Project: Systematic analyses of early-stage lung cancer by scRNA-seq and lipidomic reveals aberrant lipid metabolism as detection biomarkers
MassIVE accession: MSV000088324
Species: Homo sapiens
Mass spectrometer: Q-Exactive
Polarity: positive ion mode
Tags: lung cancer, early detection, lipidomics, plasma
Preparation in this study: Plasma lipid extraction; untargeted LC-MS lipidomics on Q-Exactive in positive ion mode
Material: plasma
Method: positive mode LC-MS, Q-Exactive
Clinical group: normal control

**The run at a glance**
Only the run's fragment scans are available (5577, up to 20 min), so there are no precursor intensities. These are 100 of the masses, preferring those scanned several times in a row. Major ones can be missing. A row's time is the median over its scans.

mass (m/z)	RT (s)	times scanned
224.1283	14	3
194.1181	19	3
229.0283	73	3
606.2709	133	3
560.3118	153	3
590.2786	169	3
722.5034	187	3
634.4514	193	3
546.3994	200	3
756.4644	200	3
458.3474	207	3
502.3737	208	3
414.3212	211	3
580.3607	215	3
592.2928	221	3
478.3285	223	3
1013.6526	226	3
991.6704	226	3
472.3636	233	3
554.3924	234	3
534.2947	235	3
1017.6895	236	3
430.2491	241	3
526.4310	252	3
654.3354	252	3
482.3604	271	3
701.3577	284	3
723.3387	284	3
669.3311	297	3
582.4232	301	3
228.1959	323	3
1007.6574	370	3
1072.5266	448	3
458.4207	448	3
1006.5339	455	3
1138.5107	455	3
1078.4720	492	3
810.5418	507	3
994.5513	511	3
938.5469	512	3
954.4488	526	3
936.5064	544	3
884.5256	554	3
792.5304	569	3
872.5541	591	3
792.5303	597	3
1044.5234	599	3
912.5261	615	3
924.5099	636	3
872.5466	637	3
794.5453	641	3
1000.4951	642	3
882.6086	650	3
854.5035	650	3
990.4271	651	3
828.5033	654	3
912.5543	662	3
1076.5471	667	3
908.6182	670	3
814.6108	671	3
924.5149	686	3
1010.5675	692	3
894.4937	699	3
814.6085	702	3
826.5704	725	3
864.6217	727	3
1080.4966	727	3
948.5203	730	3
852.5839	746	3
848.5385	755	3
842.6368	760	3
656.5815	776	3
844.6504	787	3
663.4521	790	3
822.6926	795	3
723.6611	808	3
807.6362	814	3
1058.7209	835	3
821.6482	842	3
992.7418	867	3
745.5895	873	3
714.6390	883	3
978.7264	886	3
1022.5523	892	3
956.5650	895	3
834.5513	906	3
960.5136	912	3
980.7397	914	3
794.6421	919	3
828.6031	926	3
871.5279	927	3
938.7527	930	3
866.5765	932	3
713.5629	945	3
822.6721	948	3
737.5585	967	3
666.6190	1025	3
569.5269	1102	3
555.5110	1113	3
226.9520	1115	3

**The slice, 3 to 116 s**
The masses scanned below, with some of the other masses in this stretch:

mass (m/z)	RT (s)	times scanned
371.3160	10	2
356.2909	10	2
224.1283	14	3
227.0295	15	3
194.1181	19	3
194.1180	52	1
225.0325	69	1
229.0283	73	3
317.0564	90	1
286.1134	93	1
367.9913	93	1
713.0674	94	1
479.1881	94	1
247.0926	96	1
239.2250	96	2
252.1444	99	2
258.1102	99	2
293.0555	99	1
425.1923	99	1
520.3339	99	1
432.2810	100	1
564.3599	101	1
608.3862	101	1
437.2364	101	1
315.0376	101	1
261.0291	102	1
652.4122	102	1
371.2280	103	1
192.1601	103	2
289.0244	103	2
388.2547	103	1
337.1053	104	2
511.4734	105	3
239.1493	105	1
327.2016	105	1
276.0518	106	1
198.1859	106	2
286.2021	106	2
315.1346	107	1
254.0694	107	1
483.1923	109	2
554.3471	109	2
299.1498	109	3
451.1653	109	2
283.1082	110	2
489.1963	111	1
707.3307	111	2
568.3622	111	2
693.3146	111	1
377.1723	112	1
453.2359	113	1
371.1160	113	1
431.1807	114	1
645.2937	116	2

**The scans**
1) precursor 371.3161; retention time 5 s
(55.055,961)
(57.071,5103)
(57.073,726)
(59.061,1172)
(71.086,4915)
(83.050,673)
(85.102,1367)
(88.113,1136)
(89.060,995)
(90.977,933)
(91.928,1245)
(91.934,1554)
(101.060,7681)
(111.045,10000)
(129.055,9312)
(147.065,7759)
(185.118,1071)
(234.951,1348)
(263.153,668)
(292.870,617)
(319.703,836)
Likely Di(2-ethylhexyl) adipate, CCCCC(CC)COC(=O)CCCCC(=O)OCC(CC)CCCC or a close isomer (C22H42O4, [M+H]+). Class: Fatty Acyls.
Ranked candidates for C22H42O4 [M+H]+: 0.43 Di(2-ethylhexyl) adipate, CCCCC(CC)COC(=O)CCCCC(=O)OCC(CC)CCCC | 0.57 none of these
Peak formulas, by exact mass: 185.118 = C10H17O3+ | 147.065 = C6H11O4+ | 129.055 = C6H9O3+ | 111.045 = C6H7O2+ | 101.060 = C5H9O2+ | 85.102 = C6H13+ | 83.050 = C5H7O+ | 71.086 = C5H11+ | 57.071 = C4H9+ | 55.055 = C4H7+

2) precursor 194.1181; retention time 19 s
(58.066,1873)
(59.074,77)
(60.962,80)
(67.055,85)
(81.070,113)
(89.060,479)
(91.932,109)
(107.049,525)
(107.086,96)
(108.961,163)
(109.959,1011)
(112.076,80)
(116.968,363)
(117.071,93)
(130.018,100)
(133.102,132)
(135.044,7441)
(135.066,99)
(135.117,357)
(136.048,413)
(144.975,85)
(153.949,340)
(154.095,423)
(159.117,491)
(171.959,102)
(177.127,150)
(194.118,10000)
Ion formula C11H16NO2+; adduct and structure open.
Peak formulas, by exact mass: 194.118 = precursor | 135.117 = C10H15+ loss of CHNO2 | 135.044 = C8H7O2+ loss of C3H9N | 107.049 = C7H7O+ loss of C4H9NO | 58.066 = C3H8N+

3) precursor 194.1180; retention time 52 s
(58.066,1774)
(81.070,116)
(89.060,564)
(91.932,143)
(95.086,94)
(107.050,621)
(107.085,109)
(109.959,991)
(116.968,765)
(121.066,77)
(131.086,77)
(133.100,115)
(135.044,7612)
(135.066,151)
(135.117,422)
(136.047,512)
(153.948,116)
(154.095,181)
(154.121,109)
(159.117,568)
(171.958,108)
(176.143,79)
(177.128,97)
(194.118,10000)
Ion formula C11H16NO2+; adduct and structure open.
Peak formulas, by exact mass: 194.118 = precursor | 135.117 = C10H15+ loss of CHNO2 | 135.044 = C8H7O2+ loss of C3H9N | 107.050 = C7H7O+ loss of C4H9NO | 58.066 = C3H8N+

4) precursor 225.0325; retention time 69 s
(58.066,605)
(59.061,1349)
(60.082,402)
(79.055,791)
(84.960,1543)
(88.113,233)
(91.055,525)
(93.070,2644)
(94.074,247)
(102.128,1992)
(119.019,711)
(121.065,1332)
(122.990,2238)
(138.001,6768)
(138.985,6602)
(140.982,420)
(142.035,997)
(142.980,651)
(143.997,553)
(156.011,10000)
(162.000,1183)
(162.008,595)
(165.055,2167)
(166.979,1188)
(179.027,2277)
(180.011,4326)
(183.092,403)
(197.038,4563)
Ion C9H9N2O3S+; neutral C9H8N2O3S, RDBE 7; structure open.
Peak formulas, by exact mass: 197.038 = C8H9N2O2S+ loss of CO | 180.011 = C8H6NO2S+ loss of CH3NO | 165.055 = C9H9O3+ loss of N2S | 156.011 = C6H6NO2S+ loss of C3H3NO | 142.980 = C5H3O3S+ loss of C4H6N2 | 138.001 = C6H4NOS+ loss of C3H5NO2 | 121.065 = C8H9O+ | 93.070 = C7H9+ | 91.055 = C7H7+ | 79.055 = C6H7+

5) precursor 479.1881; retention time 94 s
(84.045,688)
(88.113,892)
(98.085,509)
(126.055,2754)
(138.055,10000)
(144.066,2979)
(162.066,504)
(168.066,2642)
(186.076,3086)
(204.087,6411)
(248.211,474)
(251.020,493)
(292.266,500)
Likely (NAG)(NAM)-None, CC(=O)NC1C(OC2C(CO)OC(O)C(NC(C)=O)C2OC(C)C(=O)O)OC(CO)C(O)C1O or a close isomer (C19H32N2O13, [M+H-H2O]+).
Ranked candidates: 0.48 (NAG)(NAM)-None, CC(=O)NC1C(OC2C(CO)OC(O)C(NC(C)=O)C2OC(C)C(=O)O)OC(CO)C(O)C1O as [M+H-H2O]+ | 0.07 (NAG)(anNAM)-None, CC(=O)NC1C(OC2C3COC(O3)C(NC(C)=O)C2OC(C)C(=O)O)OC(CO)C(O)C1O as [M+H]+ | 0.07 beta-MurNAc-(1->4)-GlcpNAc, CC(=O)NC1C(O)OC(CO)C(OC2OC(CO)C(O)C(OC(C)C(=O)O)C2NC(C)=O)C1O as [M+H-H2O]+ | 0.03 CC(=O)NC1C(OC(=O)C(C)OC2C(O)C(CO)OC(O)C2NC(C)=O)OC(CO)C(O)C1O as [M+H-H2O]+ | 0.35 none of these
Peak formulas, by exact mass: 251.020 = C11H7O7+ | 204.087 = C8H14NO5+ | 186.076 = C8H12NO4+ | 168.066 = C8H10NO3+ | 144.066 = C6H10NO3+ | 138.055 = C7H8NO2+ | 126.055 = C6H8NO2+ | 88.113 = C5H14N+ | 84.045 = C4H6NO+

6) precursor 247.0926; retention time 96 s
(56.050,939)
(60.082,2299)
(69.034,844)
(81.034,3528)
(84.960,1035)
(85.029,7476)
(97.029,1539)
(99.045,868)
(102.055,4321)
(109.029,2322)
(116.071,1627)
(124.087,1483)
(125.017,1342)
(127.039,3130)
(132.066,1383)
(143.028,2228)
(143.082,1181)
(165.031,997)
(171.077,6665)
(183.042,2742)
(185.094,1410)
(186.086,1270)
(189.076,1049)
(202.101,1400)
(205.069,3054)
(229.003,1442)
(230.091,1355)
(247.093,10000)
Ion C9H15N2O6+; neutral C9H14N2O6, RDBE 4; structure open.
Peak formulas, by exact mass: 247.093 = precursor | 230.091 = C9H14N2O5+• | 189.076 = C8H13O5+ loss of CH2N2O | 185.094 = C8H13N2O3+ loss of CH2O3 | 183.042 = C7H7N2O4+ | 171.077 = C7H11N2O3+ loss of C2H4O3 | 165.031 = C7H5N2O3+ | 143.082 = C6H11N2O2+ | 132.066 = C5H10NO3+ | 127.039 = C6H7O3+ | 116.071 = C5H10NO2+ | 109.029 = C6H5O2+ | 102.055 = C4H8NO2+ | 99.045 = C5H7O2+ | 97.029 = C5H5O2+ | 85.029 = C4H5O2+ | 81.034 = C5H5O+ | 69.034 = C4H5O+ | 60.082 = C3H10N+ | 56.050 = C3H6N+

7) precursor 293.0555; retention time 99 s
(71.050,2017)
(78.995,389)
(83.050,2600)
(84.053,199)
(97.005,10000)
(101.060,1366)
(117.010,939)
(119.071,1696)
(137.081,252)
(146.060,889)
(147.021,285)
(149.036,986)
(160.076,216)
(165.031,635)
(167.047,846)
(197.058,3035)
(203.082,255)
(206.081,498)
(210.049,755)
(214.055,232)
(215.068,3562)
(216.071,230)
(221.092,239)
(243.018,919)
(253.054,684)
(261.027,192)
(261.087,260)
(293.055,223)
Likely formula C7H18O8P2 ([M+H]+, ion C7H19O8P2+).
Ranked candidates for C7H18O8P2 [M+H]+: 0.46 CP(=O)(O)OCC(CO)(CO)COP(C)(=O)O | 0.54 none of these
Peak formulas, by exact mass: 293.055 = precursor | 243.018 = C6H13O6P2+ | 197.058 = C6H14O5P+ loss of CH5O3P | 167.047 = C5H12O4P+ | 165.031 = C5H10O4P+ | 149.036 = C5H10O3P+ | 119.071 = C5H11O3+ | 101.060 = C5H9O2+ | 97.005 = CH6O3P+ | 83.050 = C5H7O+ | 71.050 = C4H7O+

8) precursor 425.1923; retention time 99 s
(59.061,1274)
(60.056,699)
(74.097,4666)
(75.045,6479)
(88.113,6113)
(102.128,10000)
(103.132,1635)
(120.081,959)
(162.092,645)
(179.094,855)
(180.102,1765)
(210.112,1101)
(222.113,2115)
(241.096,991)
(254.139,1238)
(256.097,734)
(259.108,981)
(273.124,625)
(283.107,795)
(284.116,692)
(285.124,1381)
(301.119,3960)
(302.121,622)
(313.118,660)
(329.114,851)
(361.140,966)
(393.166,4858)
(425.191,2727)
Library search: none. Tentative formulas, best first: C19H26N6NaO4+, score 0.30; C20H29N2O8+, score 0.12. Mass differences fit CH4O to 393.166, C8H13NO5 to 222.113. Fragments with one fitting formula: 120.081 C8H10N+, 102.128 C6H16N+, 88.113 C5H14N+, 75.045 C3H7O2+, 74.097 C4H12N+, 59.061 C2H7N2+.

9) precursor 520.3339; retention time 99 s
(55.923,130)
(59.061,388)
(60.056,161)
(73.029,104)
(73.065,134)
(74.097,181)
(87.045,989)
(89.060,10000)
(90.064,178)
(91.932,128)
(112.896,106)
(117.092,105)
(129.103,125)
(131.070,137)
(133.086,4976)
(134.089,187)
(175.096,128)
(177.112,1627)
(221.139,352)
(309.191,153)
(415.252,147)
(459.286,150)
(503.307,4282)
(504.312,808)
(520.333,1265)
Level 2: undecaethylene glycol | C22H46O12 | [M+NH4]+ | OCCOCCOCCOCCOCCOCCOCCOCCOCCOCCOCCO Isomers are not excluded.
Peak formulas, by exact mass: 520.333 = precursor | 503.307 = C22H47O12+ loss of NH3 | 221.139 = C10H21O5+ from *CCOCCOCCOCCOCCO | 177.112 = C8H17O4+ from *CCOCCOCCOCCO | 175.096 = C8H15O4+ | 133.086 = C6H13O3+ from *CCOCCOCCO | 131.070 = C6H11O3+ | 89.060 = C4H9O2+ from *CCOCCO | 87.045 = C4H7O2+ | 73.065 = C4H9O+

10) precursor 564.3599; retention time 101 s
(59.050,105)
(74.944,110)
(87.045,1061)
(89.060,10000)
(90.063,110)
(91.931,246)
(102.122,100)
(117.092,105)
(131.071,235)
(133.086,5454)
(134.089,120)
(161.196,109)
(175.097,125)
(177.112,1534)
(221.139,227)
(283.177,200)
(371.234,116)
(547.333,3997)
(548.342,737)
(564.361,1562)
dodecaethylene glycol, C24H50O13, [M+NH4]+, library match (level 2). SMILES OCCOCCOCCOCCOCCOCCOCCOCCOCCOCCOCCOCCO.
Peak formulas, by exact mass: 564.361 = precursor | 547.333 = C24H51O13+ loss of NH3 | 221.139 = C10H21O5+ from *CCOCCOCCOCCOCCO | 177.112 = C8H17O4+ from *CCOCCOCCOCCO | 175.097 = C8H15O4+ | 133.086 = C6H13O3+ from *CCOCCOCCO | 131.071 = C6H11O3+ | 117.092 = C6H13O2+ | 89.060 = C4H9O2+ from *CCOCCO | 87.045 = C4H7O2+

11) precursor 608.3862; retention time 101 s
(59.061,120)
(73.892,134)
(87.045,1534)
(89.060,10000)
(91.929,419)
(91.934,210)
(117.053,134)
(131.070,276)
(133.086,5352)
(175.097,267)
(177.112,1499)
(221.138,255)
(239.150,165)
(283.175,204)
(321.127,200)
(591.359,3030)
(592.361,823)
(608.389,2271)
Tentative: HO-PEG13-OH (C26H54O14, [M+NH4]+), OCCOCCOCCOCCOCCOCCOCCOCCOCCOCCOCCOCCOCCO, or a close isomer.
Peak formulas, by exact mass: 608.389 = precursor | 221.138 = C10H21O5+ | 177.112 = C8H17O4+ | 133.086 = C6H13O3+ | 89.060 = C4H9O2+ | 87.045 = C4H7O2+

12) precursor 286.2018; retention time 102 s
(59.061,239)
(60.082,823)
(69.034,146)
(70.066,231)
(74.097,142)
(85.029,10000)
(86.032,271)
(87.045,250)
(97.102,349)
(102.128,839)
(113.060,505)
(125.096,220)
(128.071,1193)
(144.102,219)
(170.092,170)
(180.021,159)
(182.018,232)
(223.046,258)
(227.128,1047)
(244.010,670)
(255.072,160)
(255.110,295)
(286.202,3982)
Fragments are those of a acylcarnitine. Mass fits CAR 8:1, C15H27NO4, as [M+H]+.
Peak formulas, by exact mass: 286.202 = precursor | 227.128 = C12H19O4+ loss of C3H9N | 128.071 = C6H10NO2+ | 113.060 = C6H9O2+ | 102.128 = C6H16N+ | 85.029 = C4H5O2+ | 60.082 = C3H10N+

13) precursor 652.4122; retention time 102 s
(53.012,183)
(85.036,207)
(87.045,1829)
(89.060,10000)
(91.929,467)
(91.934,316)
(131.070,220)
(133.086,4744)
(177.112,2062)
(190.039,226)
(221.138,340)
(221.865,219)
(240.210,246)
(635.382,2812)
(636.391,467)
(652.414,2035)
Formula C28H58O15, ion [M+NH4]+. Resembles HO-PEG14-OH (OCCOCCOCCOCCOCCOCCOCCOCCOCCOCCOCCOCCOCCOCCO) but not peak for peak; possibly an isomer.
Peak formulas, by exact mass: 652.414 = precursor | 221.138 = C10H21O5+ | 177.112 = C8H17O4+ | 133.086 = C6H13O3+ | 131.070 = C6H11O3+ | 89.060 = C4H9O2+ | 87.045 = C4H7O2+

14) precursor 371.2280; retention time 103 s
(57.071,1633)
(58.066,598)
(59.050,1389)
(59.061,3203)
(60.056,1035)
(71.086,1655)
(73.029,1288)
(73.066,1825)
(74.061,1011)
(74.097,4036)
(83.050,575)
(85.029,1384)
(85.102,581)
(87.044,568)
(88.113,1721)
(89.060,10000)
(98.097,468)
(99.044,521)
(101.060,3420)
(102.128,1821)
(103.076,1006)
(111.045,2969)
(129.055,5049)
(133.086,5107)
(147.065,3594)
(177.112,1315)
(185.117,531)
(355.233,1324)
[M+H]+ of C16H34O9, probably Octaethylene glycol, OCCOCCOCCOCCOCCOCCOCCOCCO. A better scan would help confirm this.
Ranked candidates for C16H34O9 [M+H]+: 0.73 Octaethylene glycol, OCCOCCOCCOCCOCCOCCOCCOCCO | 0.27 none of these
Peak formulas, by exact mass: 185.117 = C10H17O3+ | 177.112 = C8H17O4+ from *CCOCCOCCOCCO | 147.065 = C6H11O4+ | 133.086 = C6H13O3+ from *CCOCCOCCO | 129.055 = C6H9O3+ | 111.045 = C6H7O2+ | 103.076 = C5H11O2+ | 101.060 = C5H9O2+ | 99.044 = C5H7O2+ | 89.060 = C4H9O2+ from *CCOCCO | 87.044 = C4H7O2+ | 85.102 = C6H13+ | 85.029 = C4H5O2+ | 83.050 = C5H7O+ | 73.066 = C4H9O+ | 73.029 = C3H5O2+ | 71.086 = C5H11+ | 59.050 = C3H7O+ | 57.071 = C4H9+

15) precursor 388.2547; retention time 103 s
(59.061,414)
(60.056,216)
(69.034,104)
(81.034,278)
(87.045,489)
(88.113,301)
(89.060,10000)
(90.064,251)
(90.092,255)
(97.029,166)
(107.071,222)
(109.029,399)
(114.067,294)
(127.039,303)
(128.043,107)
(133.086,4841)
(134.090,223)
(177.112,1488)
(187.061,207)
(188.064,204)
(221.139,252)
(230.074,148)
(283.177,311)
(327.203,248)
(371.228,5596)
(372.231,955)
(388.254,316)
Elutes with scan 14, and together they fit one molecule, C16H34O9, as [M+H]+ there and [M+NH4]+ here. [M+NH4]+ of C16H34O9: Octaethylene glycol, OCCOCCOCCOCCOCCOCCOCCOCCO. Class: Organooxygen compounds.
Ranked candidates for C16H34O9 [M+NH4]+: 0.90 Octaethylene glycol, OCCOCCOCCOCCOCCOCCOCCOCCO | 0.10 none of these
Peak formulas, by exact mass: 388.254 = precursor | 371.228 = C16H35O9+ loss of NH3 | 177.112 = C8H17O4+ from *CCOCCOCCOCCO | 133.086 = C6H13O3+ from *CCOCCOCCO | 89.060 = C4H9O2+ from *CCOCCO | 87.045 = C4H7O2+

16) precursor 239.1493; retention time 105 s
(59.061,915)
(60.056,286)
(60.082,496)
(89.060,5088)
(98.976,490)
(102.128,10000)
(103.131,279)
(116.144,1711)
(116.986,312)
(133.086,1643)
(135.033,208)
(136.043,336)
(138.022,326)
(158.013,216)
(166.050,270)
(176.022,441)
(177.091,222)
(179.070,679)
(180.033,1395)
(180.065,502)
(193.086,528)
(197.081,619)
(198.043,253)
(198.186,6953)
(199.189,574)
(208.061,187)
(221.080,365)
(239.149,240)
Ion formula C10H23O6+; adduct and structure open. Much of the strong signal is not assigned to this ion.

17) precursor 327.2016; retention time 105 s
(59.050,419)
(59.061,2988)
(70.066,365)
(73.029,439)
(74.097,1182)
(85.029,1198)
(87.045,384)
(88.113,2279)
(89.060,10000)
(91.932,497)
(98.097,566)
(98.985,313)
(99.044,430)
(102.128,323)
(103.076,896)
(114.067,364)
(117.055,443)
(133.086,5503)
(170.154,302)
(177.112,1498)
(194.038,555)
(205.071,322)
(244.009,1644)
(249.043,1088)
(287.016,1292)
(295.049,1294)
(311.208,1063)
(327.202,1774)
[M+H]+ of C14H30O8: heptaethylene glycol, OCCOCCOCCOCCOCCOCCOCCO. A better scan would help confirm this.
Ranked candidates for C14H30O8 [M+H]+: 0.93 heptaethylene glycol, OCCOCCOCCOCCOCCOCCOCCO | 0.07 none of these
Peak formulas, by exact mass: 327.202 = precursor | 177.112 = C8H17O4+ from *CCOCCOCCOCCO | 133.086 = C6H13O3+ from *CCOCCOCCO | 117.055 = C5H9O3+ | 103.076 = C5H11O2+ | 99.044 = C5H7O2+ | 89.060 = C4H9O2+ from *CCOCCO | 85.029 = C4H5O2+ | 73.029 = C3H5O2+ | 59.050 = C3H7O+

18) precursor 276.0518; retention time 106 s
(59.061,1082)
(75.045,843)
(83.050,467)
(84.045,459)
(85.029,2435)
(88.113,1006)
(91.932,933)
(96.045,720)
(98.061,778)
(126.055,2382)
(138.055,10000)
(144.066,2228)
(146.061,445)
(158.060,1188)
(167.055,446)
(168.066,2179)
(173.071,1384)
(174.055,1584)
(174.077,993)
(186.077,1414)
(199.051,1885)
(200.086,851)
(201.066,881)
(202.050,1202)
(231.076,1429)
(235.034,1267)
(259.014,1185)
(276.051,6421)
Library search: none. No formula scored well. Fragments with one fitting formula: 144.066 C6H10NO3+, 85.029 C4H5O2+, 75.045 C3H7O2+, 59.061 C2H7N2+.

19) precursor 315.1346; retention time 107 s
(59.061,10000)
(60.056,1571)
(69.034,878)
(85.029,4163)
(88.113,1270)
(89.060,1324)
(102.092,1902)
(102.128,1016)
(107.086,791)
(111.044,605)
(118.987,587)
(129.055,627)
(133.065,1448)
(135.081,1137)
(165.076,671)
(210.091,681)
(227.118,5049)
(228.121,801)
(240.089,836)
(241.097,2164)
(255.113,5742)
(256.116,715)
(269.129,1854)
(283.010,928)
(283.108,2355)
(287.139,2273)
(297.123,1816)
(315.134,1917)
Likely formula C17H18N2O4 ([M+H]+, ion C17H19N2O4+).
Peak formulas, by exact mass: 315.134 = precursor | 297.123 = C17H17N2O3+ loss of H2O | 287.139 = C16H19N2O3+ loss of CO | 283.108 = C16H15N2O3+ loss of CH4O | 269.129 = C16H17N2O2+ loss of CH2O2 | 255.113 = C15H15N2O2+ loss of C2H4O2 | 241.097 = C14H13N2O2+ loss of C3H6O2 | 227.118 = C14H15N2O+ loss of C3H4O3 | 210.091 = C14H12NO+ | 135.081 = C9H11O+ | 133.065 = C9H9O+ | 129.055 = C6H9O3+ | 111.044 = C6H7O2+ | 107.086 = C8H11+ | 102.092 = C5H12NO+ | 85.029 = C4H5O2+ | 69.034 = C4H5O+ | 59.061 = C2H7N2+

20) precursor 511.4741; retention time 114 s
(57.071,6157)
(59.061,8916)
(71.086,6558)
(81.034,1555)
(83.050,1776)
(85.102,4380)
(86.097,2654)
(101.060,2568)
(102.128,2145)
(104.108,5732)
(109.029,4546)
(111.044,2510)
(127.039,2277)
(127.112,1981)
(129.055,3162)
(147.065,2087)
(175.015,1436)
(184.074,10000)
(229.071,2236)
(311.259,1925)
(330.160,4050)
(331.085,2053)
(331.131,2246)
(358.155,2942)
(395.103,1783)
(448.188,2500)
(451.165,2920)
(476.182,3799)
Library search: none. No formula scored well. Fragments with one fitting formula: 104.108 C5H14NO+, 102.128 C6H16N+, 86.097 C5H12N+, 85.102 C6H13+, 71.086 C5H11+, 59.061 C2H7N2+, 57.071 C4H9+. Often a marker: 104.108 (choline); isomers are possible.

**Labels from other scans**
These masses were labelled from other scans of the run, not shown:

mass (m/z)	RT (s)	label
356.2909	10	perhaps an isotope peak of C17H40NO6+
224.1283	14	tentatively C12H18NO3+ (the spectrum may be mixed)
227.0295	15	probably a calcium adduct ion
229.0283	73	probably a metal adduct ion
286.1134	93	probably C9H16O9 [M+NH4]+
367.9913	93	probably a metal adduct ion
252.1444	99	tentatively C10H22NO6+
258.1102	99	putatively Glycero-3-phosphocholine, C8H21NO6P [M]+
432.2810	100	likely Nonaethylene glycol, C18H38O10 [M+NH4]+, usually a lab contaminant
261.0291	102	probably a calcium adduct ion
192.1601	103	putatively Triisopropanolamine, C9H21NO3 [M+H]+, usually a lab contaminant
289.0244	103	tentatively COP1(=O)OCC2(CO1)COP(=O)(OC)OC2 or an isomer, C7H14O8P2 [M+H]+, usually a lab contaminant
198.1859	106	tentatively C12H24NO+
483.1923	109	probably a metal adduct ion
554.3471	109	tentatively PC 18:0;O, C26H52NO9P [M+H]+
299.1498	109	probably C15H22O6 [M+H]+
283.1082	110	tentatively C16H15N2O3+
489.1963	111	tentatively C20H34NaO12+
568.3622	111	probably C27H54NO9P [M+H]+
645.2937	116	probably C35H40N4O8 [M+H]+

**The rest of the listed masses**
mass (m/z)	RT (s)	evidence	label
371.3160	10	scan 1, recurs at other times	likely Di(2-ethylhexyl) adipate or an isomer, C22H42O4 [M+H]+, usually a lab contaminant (perhaps background, or a peak's tail)
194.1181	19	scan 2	C11H16NO2+
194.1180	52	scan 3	C11H16NO2+
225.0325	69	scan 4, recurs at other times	C9H9N2O3S+ (perhaps background, or a peak's tail)
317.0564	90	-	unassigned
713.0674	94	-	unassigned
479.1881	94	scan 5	likely (NAG)(NAM)-None or an isomer, C19H32N2O13 [M+H-H2O]+
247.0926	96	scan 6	C9H15N2O6+
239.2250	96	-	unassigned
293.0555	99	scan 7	probably C7H18O8P2 [M+H]+
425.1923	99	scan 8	unassigned
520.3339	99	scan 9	putatively undecaethylene glycol, C22H46O12 [M+NH4]+, usually a lab contaminant
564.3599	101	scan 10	putatively dodecaethylene glycol, C24H50O13 [M+NH4]+, usually a lab contaminant
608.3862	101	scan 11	tentatively HO-PEG13-OH or an isomer, C26H54O14 [M+NH4]+, usually a lab contaminant
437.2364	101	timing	probably [M+Na]+ of the molecule that gives 432.2810 (likely Nonaethylene glycol), usually a lab contaminant
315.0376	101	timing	probably [M+Na]+ of the molecule that gives 293.0555 (C7H18O8P2)
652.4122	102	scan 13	tentatively HO-PEG14-OH or an isomer, C28H58O15 [M+NH4]+, usually a lab contaminant
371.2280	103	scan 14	likely Octaethylene glycol, C16H34O9 [M+H]+, usually a lab contaminant
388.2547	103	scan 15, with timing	probably [M+NH4]+ of the molecule that gives 371.2280 (likely Octaethylene glycol), usually a lab contaminant
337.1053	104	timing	probably [M+K]+ of the molecule that gives 299.1498 (C15H22O6)
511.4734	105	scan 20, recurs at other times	unassigned (perhaps background, or a peak's tail)
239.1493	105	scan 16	probably C10H23O6+ (the spectrum may be mixed)
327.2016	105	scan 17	likely heptaethylene glycol, C14H30O8 [M+H]+, usually a lab contaminant
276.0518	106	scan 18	unassigned
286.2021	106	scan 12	CAR 8:1, C15H27NO4 [M+H]+
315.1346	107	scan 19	probably C17H18N2O4 [M+H]+
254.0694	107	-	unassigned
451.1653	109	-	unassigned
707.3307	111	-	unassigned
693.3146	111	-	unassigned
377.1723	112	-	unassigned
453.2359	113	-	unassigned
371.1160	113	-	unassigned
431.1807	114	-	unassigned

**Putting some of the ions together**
- At 99 s, 2 masses probably come from one molecule, C7H18O8P2: 293.0555 [M+H]+ and 315.0376 [M+Na]+.
- At 100 s, 2 masses probably come from one molecule, likely Nonaethylene glycol (C18H38O10), usually a lab contaminant: 432.2810 [M+NH4]+ and 437.2364 [M+Na]+.
- At 103 s, 2 masses probably come from one molecule, likely Octaethylene glycol (C16H34O9), usually a lab contaminant: 371.2280 [M+H]+ and 388.2547 [M+NH4]+.
- At 109 s, 2 masses probably come from one molecule, C15H22O6: 299.1498 [M+H]+ and 337.1053 [M+K]+.